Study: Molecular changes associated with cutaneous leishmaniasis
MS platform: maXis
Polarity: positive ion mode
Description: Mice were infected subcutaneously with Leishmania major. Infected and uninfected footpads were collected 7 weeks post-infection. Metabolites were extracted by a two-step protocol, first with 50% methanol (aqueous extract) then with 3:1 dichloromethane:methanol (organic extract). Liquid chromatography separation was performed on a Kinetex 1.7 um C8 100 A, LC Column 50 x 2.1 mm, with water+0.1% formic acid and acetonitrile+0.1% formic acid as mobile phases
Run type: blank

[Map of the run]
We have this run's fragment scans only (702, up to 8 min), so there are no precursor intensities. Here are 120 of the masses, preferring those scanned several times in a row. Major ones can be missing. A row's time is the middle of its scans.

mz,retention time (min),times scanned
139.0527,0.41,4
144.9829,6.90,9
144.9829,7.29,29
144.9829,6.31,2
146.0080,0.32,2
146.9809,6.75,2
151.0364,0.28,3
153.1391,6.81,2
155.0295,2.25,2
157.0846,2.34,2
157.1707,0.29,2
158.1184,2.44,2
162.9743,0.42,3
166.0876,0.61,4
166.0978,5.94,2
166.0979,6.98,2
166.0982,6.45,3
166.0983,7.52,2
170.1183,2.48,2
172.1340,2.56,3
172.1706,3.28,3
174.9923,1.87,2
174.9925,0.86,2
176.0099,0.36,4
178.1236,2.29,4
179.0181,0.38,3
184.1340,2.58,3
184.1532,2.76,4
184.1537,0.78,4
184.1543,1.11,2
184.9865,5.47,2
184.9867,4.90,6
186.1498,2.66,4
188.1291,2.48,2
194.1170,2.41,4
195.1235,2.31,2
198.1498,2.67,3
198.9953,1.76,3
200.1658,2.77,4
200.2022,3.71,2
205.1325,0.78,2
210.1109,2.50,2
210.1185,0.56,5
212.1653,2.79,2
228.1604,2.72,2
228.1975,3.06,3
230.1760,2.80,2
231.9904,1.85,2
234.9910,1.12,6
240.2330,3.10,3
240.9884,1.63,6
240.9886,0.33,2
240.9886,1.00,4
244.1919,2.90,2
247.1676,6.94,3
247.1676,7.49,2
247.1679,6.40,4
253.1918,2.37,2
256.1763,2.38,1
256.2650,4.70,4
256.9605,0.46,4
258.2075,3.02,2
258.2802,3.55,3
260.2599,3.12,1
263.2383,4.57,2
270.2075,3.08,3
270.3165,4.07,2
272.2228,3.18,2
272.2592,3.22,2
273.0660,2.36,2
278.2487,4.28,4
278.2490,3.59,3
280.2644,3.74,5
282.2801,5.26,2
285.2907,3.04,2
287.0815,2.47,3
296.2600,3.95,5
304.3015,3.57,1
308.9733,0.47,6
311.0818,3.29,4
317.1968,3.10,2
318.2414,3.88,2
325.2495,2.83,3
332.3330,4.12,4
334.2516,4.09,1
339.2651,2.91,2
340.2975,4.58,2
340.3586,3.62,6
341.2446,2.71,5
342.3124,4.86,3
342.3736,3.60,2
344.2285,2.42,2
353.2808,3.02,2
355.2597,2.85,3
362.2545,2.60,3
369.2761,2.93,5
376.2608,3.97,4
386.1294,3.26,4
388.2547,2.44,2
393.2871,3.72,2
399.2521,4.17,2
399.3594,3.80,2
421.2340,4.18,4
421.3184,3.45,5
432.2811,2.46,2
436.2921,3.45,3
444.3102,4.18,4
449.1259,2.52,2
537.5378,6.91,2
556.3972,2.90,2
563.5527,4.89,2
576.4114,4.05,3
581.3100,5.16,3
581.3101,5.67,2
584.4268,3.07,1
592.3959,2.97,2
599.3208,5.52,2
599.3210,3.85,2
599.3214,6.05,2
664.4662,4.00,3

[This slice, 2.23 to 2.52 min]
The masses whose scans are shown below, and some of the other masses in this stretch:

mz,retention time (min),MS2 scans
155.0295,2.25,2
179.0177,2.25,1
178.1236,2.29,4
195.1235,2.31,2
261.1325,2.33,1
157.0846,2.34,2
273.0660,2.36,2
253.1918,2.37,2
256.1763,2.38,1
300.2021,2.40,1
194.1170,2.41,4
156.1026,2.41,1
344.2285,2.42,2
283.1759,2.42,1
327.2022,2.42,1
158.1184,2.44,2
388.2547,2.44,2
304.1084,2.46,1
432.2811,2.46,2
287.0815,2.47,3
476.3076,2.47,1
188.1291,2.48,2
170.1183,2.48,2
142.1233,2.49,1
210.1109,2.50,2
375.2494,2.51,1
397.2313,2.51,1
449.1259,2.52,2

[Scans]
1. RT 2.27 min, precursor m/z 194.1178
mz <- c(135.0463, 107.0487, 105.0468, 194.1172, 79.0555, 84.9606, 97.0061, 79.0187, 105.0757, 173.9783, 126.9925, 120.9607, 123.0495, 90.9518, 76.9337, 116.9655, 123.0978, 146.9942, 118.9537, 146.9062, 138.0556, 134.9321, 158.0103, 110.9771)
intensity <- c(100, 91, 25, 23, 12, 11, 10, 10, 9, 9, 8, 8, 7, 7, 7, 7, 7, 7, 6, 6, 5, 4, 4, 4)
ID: Ion formula C11H16NO2+; adduct and structure open. A better scan would help confirm this. Much of the strong signal is not assigned to this ion.

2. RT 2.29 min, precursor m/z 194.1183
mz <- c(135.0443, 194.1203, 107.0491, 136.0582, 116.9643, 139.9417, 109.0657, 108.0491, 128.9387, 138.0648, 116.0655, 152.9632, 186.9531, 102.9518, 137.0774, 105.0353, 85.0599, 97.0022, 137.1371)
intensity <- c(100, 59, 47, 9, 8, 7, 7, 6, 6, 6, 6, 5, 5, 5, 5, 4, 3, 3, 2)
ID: Ion formula C11H16NO2+; adduct and structure open. A better scan would help confirm this.
Fragment ions:
135.0443 C8H7O2+ (loss of C3H9N)
109.0657 C7H9O+ (loss of C4H7NO)
107.0491 C7H7O+ (loss of C4H9NO)

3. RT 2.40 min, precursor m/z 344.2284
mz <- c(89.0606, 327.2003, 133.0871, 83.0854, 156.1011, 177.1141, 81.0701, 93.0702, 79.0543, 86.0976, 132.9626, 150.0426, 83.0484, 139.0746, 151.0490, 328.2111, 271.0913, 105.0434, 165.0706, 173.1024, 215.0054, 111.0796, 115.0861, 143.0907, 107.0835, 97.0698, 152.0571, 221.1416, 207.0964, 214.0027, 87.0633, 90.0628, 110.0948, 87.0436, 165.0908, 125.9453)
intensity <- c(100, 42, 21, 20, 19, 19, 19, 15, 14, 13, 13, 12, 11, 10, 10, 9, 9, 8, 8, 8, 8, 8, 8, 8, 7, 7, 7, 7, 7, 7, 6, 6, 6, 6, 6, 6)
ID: Tentatively heptaethylene glycol, OCCOCCOCCOCCOCCOCCOCCO (C14H30O8, [M+NH4]+).
Structure candidates for C14H30O8 [M+NH4]+, most likely first:
heptaethylene glycol, OCCOCCOCCOCCOCCOCCOCCO, p=0.62
not listed, p=0.38
Fragment ions:
327.2003 C14H31O8+ (loss of NH3)
177.1141 C8H17O4+
165.0908 C10H13O2+
156.1011 C8H14NO2+
152.0571 C4H10NO5+
139.0746 C8H11O2+
133.0871 C6H13O3+
111.0796 C7H11O+
93.0702 C7H9+
89.0606 C4H9O2+
87.0436 C4H7O2+
83.0854 C6H11+
83.0484 C5H7O+
81.0701 C6H9+
79.0543 C6H7+

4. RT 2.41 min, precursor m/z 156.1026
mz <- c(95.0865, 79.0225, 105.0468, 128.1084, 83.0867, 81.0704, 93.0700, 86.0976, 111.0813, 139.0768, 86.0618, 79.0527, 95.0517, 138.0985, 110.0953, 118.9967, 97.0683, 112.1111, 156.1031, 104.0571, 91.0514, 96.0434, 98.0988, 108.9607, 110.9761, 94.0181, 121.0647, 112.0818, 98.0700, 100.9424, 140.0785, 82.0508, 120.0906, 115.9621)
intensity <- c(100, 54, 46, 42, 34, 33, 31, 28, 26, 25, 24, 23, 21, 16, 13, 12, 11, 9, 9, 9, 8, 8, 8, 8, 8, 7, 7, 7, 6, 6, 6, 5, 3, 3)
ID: Ion formula C8H14NO2+; adduct and structure open.
Structure candidates for C8H13NO2 [M+H]+, most likely first:
Bemegride, CCC1(C)CC(=O)NC(=O)C1, p=0.08
(3-ethylcyclobuten-1-yl)methyl carbamate, CCC1C=C(COC(N)=O)C1, p=0.04
(3-methylcyclohex-2-en-1-yl) carbamate, CC1=CC(OC(N)=O)CCC1, p=0.04
not listed, p=0.84
Fragment ions:
156.1031 precursor
139.0768 C8H11O2+ (loss of NH3)
128.1084 C7H14NO+ (loss of CO)
121.0647 C8H9O+ (loss of H2O + NH3)
112.1111 C7H14N+ (loss of CO2)
111.0813 C7H11O+ (loss of CH3NO)
110.0953 C7H12N+ (loss of CH2O2)
96.0434 C5H6NO+ (loss of C3H8O)
95.0865 C7H11+ (loss of CH3NO2)
93.0700 C7H9+ (loss of CH5NO2)
86.0976 C5H12N+ (loss of C3H2O2)
86.0618 C4H8NO+ (loss of C4H6O)
83.0867 C6H11+ (loss of C2H3NO2)
81.0704 C6H9+ (loss of C2H5NO2)
79.0527 C6H7+ (loss of C2H7NO2)

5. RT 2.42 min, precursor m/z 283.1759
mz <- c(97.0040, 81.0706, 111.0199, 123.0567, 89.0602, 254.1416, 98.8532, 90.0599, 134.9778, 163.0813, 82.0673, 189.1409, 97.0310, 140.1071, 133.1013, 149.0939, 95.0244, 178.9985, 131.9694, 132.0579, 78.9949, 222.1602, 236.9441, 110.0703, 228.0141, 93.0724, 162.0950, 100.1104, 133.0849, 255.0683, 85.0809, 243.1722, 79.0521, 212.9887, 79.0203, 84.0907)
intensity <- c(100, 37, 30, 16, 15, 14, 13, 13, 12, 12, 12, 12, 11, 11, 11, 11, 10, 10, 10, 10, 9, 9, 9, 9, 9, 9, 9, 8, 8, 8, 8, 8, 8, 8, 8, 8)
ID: Ranked ion formulas (unconfirmed): C13H23N4O3+ 0.15. Low-mass fragments fit 100.1104 C6H14N+, 89.0602 C4H9O2+, 81.0706 C6H9+.

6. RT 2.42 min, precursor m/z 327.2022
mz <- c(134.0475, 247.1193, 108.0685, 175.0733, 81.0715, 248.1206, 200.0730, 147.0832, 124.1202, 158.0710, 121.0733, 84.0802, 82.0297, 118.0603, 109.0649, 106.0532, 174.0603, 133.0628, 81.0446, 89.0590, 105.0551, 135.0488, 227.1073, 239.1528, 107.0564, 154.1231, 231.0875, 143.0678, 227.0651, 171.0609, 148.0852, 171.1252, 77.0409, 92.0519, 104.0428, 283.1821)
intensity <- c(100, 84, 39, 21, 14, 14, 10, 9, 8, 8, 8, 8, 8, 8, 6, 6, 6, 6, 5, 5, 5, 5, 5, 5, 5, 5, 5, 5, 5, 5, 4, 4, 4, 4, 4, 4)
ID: Elutes with scan 3, and together they fit one molecule, C14H30O8, as [M+NH4]+ there and [M+H]+ here. That would make the ion C14H31O8+.

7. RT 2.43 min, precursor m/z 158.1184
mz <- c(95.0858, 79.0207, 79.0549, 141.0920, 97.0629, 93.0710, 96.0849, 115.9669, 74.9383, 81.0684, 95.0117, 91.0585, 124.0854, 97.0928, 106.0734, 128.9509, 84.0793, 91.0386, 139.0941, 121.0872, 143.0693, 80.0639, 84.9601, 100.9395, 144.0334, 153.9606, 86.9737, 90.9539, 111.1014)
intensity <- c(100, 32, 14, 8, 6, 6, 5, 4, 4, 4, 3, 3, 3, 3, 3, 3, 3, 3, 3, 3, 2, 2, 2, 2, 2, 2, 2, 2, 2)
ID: Ion formula C8H16NO2+; adduct and structure open.
Fragment ions:
141.0920 C8H13O2+ (loss of NH3)
95.0858 C7H11+ (loss of CH5NO2)
93.0710 C7H9+
79.0549 C6H7+

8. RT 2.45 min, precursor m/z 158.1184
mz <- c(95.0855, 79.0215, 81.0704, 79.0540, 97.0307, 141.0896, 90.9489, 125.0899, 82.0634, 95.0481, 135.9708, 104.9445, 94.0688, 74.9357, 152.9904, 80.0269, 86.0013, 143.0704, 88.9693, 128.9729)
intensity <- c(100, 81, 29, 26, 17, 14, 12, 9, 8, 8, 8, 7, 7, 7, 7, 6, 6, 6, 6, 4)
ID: Ion formula C8H16NO2+; adduct and structure open.
Fragment ions:
141.0896 C8H13O2+ (loss of NH3)
95.0855 C7H11+ (loss of CH5NO2)
95.0481 C6H7O+
81.0704 C6H9+ (loss of C2H7NO2)
79.0540 C6H7+

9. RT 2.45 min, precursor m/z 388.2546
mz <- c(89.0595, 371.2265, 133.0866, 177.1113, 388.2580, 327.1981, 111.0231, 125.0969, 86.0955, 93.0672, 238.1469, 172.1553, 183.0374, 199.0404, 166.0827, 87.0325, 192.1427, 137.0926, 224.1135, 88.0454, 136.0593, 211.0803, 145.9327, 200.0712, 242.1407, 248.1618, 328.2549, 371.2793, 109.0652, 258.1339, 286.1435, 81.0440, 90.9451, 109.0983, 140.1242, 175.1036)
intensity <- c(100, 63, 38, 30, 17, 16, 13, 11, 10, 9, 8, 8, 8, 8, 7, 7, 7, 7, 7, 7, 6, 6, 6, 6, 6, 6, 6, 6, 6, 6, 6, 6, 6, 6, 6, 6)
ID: Likely Octaethylene glycol, OCCOCCOCCOCCOCCOCCOCCOCCO (C16H34O9, [M+NH4]+).
Structure candidates for C16H34O9 [M+NH4]+, most likely first:
Octaethylene glycol, OCCOCCOCCOCCOCCOCCOCCOCCO, p=0.83
not listed, p=0.17
Fragment ions:
388.2580 precursor
371.2265 C16H35O9+ (loss of NH3)
327.1981 C14H31O8+ (piece *OCCOCCOCCOCCOCCOCCOCCO)
211.0803 C7H15O7+
177.1113 C8H17O4+ (piece *CCOCCOCCOCCO)
133.0866 C6H13O3+ (piece *CCOCCOCCO)
125.0969 C8H13O+
109.0652 C7H9O+
89.0595 C4H9O2+ (piece *CCOCCO)

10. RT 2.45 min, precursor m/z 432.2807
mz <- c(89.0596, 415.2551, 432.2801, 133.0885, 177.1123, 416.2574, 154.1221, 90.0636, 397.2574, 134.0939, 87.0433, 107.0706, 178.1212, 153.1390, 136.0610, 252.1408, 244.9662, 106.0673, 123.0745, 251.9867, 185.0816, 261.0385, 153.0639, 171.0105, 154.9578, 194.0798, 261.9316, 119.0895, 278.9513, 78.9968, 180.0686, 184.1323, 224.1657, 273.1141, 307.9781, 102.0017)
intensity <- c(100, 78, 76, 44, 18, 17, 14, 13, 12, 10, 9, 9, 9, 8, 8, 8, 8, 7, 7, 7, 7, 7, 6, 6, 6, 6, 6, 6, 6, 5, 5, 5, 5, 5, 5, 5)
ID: Ion formula C18H42NO10+; adduct and structure open. Class: Organooxygen compounds. A better scan would help confirm this.
Fragment ions:
432.2801 precursor
415.2551 C18H39O10+ (loss of NH3)
224.1657 C13H22NO2+
194.0798 C10H12NO3+
185.0816 C9H13O4+
184.1323 C10H18NO2+
178.1212 C11H16NO+
177.1123 C8H17O4+
154.1221 C9H16NO+
107.0706 C4H11O3+
89.0596 C4H9O2+
87.0433 C4H7O2+

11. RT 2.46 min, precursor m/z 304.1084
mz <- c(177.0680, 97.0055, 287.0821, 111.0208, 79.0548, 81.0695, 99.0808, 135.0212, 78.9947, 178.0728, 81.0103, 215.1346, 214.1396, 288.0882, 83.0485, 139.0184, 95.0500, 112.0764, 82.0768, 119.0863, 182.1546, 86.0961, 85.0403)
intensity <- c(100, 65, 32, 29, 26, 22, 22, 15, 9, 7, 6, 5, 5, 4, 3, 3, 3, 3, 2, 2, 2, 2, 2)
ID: Best ion formula, uncertain: C9H24NO6P2+. This ion alone may not settle the call.
Fragment ions:
287.0821 C9H21O6P2+ (loss of NH3)
177.0680 C7H14O3P+
135.0212 C4H8O3P+
111.0208 C2H8O3P+
99.0808 C6H11O+
97.0055 CH6O3P+
81.0695 C6H9+
79.0548 C6H7+

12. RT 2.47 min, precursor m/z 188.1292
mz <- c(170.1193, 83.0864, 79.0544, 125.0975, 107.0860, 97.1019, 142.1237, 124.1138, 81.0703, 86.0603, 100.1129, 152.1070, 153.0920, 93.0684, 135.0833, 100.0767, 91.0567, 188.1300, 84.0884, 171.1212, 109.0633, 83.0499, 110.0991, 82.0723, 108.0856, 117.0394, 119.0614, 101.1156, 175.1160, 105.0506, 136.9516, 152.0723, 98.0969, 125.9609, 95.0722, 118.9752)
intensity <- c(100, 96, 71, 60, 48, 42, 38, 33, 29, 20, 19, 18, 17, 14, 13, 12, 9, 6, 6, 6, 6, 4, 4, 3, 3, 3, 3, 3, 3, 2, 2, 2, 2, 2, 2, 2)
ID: Ion C9H18NO3+, likely [M+H]+ of C9H17NO3; structure open.
Structure candidates for C9H17NO3 [M+H]+, most likely first:
9-amino-9-oxononanoic acid, NC(=O)CCCCCCCC(=O)O, p=0.20
not listed, p=0.80
Fragment ions:
188.1300 precursor
170.1193 C9H16NO2+ (loss of H2O)
153.0920 C9H13O2+ (loss of H2O + NH3)
152.1070 C9H14NO+ (loss of 2 H2O)
142.1237 C8H16NO+ (loss of CH2O2)
125.0975 C8H13O+ (loss of CH5NO2)
124.1138 C8H14N+ (loss of CH2O2 + H2O)
109.0633 C7H9O+
107.0860 C8H11+
100.1129 C6H14N+ (loss of C3H4O3)
100.0767 C5H10NO+ (loss of C4H8O2)
97.1019 C7H13+ (loss of C2H5NO3)
93.0684 C7H9+
86.0603 C4H8NO+
83.0864 C6H11+
83.0499 C5H7O+
81.0703 C6H9+
79.0544 C6H7+

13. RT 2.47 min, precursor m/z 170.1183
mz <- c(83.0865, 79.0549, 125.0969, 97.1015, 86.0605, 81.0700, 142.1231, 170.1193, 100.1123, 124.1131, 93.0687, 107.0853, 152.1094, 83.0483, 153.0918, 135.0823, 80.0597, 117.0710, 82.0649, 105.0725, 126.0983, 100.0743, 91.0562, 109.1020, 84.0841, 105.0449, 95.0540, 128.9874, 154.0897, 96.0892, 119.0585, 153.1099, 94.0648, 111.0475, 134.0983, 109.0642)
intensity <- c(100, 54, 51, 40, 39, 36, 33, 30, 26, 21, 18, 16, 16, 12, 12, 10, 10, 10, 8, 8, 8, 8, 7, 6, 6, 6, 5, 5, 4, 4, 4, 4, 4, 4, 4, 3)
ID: Appears at about the same time as scan 12, and the two masses fit one molecule, C9H17NO3, as [M+H]+ there and [M+H-H2O]+ here. That would make the ion C9H16NO2+.
Fragment ions:
170.1193 precursor
153.0918 C9H13O2+ (loss of NH3)
142.1231 C8H16NO+ (loss of CO)
135.0823 C9H11O+ (loss of H2O + NH3)
125.0969 C8H13O+ (loss of CH3NO)
124.1131 C8H14N+ (loss of CH2O2)
117.0710 C9H9+ (loss of 2 H2O + NH3)
109.1020 C8H13+ (loss of CH3NO2)
107.0853 C8H11+ (loss of CH5NO2)
100.1123 C6H14N+ (loss of C3H2O2)
100.0743 C5H10NO+ (loss of C4H6O)
97.1015 C7H13+ (loss of C2H3NO2)
93.0687 C7H9+ (loss of C2H7NO2)
91.0562 C7H7+
86.0605 C4H8NO+ (loss of C5H8O)
83.0865 C6H11+ (loss of C3H5NO2)
83.0483 C5H7O+ (loss of C4H9NO)
82.0649 C5H8N+ (loss of C4H8O2)
81.0700 C6H9+ (loss of C3H7NO2)
79.0549 C6H7+ (loss of C3H9NO2)

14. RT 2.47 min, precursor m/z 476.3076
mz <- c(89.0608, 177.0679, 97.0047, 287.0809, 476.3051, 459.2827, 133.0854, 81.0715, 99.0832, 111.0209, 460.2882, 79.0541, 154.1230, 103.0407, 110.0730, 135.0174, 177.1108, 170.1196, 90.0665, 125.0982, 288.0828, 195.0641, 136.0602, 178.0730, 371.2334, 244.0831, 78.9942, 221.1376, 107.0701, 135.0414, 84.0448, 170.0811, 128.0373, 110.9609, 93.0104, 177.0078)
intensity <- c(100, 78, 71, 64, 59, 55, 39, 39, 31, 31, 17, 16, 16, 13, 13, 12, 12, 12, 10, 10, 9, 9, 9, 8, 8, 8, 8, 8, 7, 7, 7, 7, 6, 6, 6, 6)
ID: Tentatively decaethylene glycol, OCCOCCOCCOCCOCCOCCOCCOCCOCCOCCO or a related isomer (C20H42O11, [M+NH4]+).
Structure candidates for C20H42O11 [M+NH4]+, most likely first:
decaethylene glycol, OCCOCCOCCOCCOCCOCCOCCOCCOCCOCCO, p=0.34
not listed, p=0.66
Fragment ions:
476.3051 precursor
459.2827 C20H43O11+ (loss of NH3)
244.0831 C10H14NO6+
221.1376 C10H21O5+
195.0641 C10H11O4+
177.1108 C8H17O4+
170.1196 C9H16NO2+
170.0811 C8H12NO3+
154.1230 C9H16NO+
133.0854 C6H13O3+
125.0982 C8H13O+
107.0701 C4H11O3+
103.0407 C4H7O3+
89.0608 C4H9O2+
81.0715 C6H9+
79.0541 C6H7+

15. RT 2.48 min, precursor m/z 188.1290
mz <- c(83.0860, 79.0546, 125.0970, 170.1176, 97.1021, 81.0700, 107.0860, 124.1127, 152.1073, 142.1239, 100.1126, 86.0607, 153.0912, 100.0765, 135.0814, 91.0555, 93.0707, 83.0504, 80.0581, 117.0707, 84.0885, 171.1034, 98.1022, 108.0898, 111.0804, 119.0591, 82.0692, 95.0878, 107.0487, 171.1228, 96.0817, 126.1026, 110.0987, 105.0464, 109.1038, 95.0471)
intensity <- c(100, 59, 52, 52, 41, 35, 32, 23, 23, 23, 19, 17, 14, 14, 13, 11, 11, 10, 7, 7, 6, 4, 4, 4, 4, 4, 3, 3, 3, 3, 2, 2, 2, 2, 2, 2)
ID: Ion C9H18NO3+, likely [M+H]+ of C9H17NO3; structure open.
Structure candidates for C9H17NO3 [M+H]+, most likely first:
9-amino-9-oxononanoic acid, NC(=O)CCCCCCCC(=O)O, p=0.20
not listed, p=0.80
Fragment ions:
171.1034 C9H15O3+ (loss of NH3)
170.1176 C9H16NO2+ (loss of H2O)
153.0912 C9H13O2+ (loss of H2O + NH3)
152.1073 C9H14NO+ (loss of 2 H2O)
142.1239 C8H16NO+ (loss of CH2O2)
135.0814 C9H11O+ (loss of 2 H2O + NH3)
125.0970 C8H13O+ (loss of CH5NO2)
124.1127 C8H14N+ (loss of CH2O2 + H2O)
117.0707 C9H9+
107.0860 C8H11+
100.1126 C6H14N+ (loss of C3H4O3)
100.0765 C5H10NO+ (loss of C4H8O2)
97.1021 C7H13+ (loss of C2H5NO3)
93.0707 C7H9+
91.0555 C7H7+
86.0607 C4H8NO+
83.0860 C6H11+
83.0504 C5H7O+
81.0700 C6H9+
79.0546 C6H7+

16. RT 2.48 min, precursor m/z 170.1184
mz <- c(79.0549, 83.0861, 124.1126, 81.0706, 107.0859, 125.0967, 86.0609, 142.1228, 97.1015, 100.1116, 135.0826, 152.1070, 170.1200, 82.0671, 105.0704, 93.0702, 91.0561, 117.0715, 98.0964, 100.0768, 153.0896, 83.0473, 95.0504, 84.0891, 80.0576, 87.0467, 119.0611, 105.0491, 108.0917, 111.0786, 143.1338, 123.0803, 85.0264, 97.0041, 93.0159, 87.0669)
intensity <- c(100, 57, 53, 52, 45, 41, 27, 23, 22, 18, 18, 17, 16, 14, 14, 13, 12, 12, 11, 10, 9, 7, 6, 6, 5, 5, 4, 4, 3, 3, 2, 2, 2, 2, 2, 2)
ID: Elutes with scan 12, and the two masses fit one molecule, C9H17NO3, as [M+H]+ there and [M+H-H2O]+ here. So this ion is probably C9H16NO2+.
Fragment ions:
153.0896 C9H13O2+ (loss of NH3)
152.1070 C9H14NO+ (loss of H2O)
142.1228 C8H16NO+ (loss of CO)
125.0967 C8H13O+ (loss of CH3NO)
124.1126 C8H14N+ (loss of CH2O2)
117.0715 C9H9+ (loss of 2 H2O + NH3)
107.0859 C8H11+ (loss of CH5NO2)
105.0704 C8H9+
100.1116 C6H14N+ (loss of C3H2O2)
100.0768 C5H10NO+ (loss of C4H6O)
98.0964 C6H12N+ (loss of C3H4O2)
97.1015 C7H13+ (loss of C2H3NO2)
95.0504 C6H7O+ (loss of C3H9NO)
93.0702 C7H9+ (loss of C2H7NO2)
91.0561 C7H7+
86.0609 C4H8NO+ (loss of C5H8O)
83.0861 C6H11+ (loss of C3H5NO2)
82.0671 C5H8N+ (loss of C4H8O2)
81.0706 C6H9+ (loss of C3H7NO2)
79.0549 C6H7+ (loss of C3H9NO2)

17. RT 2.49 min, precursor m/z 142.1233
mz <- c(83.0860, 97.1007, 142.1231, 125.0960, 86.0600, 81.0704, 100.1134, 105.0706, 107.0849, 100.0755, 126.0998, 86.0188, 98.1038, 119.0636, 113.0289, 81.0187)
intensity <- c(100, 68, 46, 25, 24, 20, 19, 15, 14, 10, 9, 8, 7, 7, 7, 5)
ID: Ion formula C8H16NO+; adduct and structure open.
Fragment ions:
142.1231 precursor
125.0960 C8H13O+ (loss of NH3)
107.0849 C8H11+ (loss of H2O + NH3)
100.1134 C6H14N+ (loss of C2H2O)
100.0755 C5H10NO+ (loss of C3H6)
97.1007 C7H13+ (loss of CH3NO)
86.0600 C4H8NO+ (loss of C4H8)
83.0860 C6H11+ (loss of C2H5NO)
81.0704 C6H9+ (loss of C2H7NO)

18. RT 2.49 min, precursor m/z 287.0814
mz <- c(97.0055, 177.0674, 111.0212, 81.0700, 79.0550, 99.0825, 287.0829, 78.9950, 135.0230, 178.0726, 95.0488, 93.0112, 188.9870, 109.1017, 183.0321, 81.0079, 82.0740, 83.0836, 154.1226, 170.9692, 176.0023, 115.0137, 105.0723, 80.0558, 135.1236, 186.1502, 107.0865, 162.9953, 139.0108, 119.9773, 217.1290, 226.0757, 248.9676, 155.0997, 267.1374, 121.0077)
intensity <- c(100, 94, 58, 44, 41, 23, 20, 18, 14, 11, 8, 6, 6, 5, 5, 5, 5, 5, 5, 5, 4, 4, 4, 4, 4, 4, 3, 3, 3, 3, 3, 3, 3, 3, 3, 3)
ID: Ion C9H21O6P2+, likely [M+H]+ of C9H20O6P2; structure open.
Structure candidates for C9H20O6P2 [M+H]+, most likely first:
CCC1(COP(C)(=O)OC)COP(C)(=O)OC1, p=0.41
COP1(=O)OC(C)(P(=O)(OC)OC)CC1(C)C, p=0.03
not listed, p=0.56
Fragment ions:
287.0829 precursor
188.9870 C6H7O3P2+
183.0321 C5H13O3P2+
177.0674 C7H14O3P+
109.1017 C8H13+
99.0825 C6H11O+
97.0055 CH6O3P+
95.0488 C6H7O+
81.0700 C6H9+
79.0550 C6H7+

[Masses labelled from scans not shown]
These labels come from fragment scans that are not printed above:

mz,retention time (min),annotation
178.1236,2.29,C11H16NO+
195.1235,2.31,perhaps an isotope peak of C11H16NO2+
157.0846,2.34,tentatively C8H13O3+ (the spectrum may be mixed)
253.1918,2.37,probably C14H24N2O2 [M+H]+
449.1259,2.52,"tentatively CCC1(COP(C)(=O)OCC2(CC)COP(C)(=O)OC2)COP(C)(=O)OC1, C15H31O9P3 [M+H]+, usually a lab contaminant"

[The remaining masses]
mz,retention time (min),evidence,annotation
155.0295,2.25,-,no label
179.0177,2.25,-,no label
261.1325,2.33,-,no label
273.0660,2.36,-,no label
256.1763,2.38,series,"probably a PEG-type polymer or detergent, in a series 44.026 Da apart in neutral mass"
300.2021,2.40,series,"probably a PEG-type polymer or detergent, in a series 44.026 Da apart in neutral mass"
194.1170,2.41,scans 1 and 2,probably C11H16NO2+ (the spectrum may be mixed)
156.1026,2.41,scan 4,C8H14NO2+
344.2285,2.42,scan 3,"tentatively heptaethylene glycol, C14H30O8 [M+NH4]+, usually a lab contaminant"
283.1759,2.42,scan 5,no label
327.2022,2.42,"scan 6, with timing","probably [M+H]+ of the molecule that gives 344.2285 (tentatively heptaethylene glycol), usually a lab contaminant"
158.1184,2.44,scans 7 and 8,C8H16NO2+
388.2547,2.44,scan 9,"likely Octaethylene glycol, C16H34O9 [M+NH4]+, usually a lab contaminant"
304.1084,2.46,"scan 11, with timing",probably [M+NH4]+ of the molecule that gives 287.0815 (C9H20O6P2)
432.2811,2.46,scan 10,"probably C18H42NO10+, in a PEG-type series, so probably a contaminant"
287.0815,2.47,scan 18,probably C9H20O6P2 [M+H]+
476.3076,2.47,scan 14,"tentatively decaethylene glycol or an isomer, C20H42O11 [M+NH4]+, usually a lab contaminant"
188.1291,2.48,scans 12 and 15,probably C9H17NO3 [M+H]+
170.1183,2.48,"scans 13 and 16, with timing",probably [M+H-H2O]+ of the molecule that gives 188.1291 (C9H17NO3)
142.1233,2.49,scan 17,C8H16NO+
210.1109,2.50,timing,probably [M+Na]+ of the molecule that gives 188.1291 (C9H17NO3)
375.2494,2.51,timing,probably [2M+H]+ of the molecule that gives 188.1291 (C9H17NO3)
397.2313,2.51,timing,probably [2M+Na]+ of the molecule that gives 188.1291 (C9H17NO3)

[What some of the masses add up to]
- At 2.42 min, 2 masses probably come from one molecule, tentatively heptaethylene glycol (C14H30O8), usually a lab contaminant: 344.2285 [M+NH4]+ and 327.2022 [M+H]+.
- At 2.47 min, 2 masses probably come from one molecule, C9H20O6P2: 287.0815 [M+H]+ and 304.1084 [M+NH4]+.
- At 2.48 min, 5 masses probably come from one molecule, C9H17NO3: 188.1291 [M+H]+, 210.1109 [M+Na]+, 170.1183 [M+H-H2O]+, 375.2494 [2M+H]+ and 397.2313 [2M+Na]+.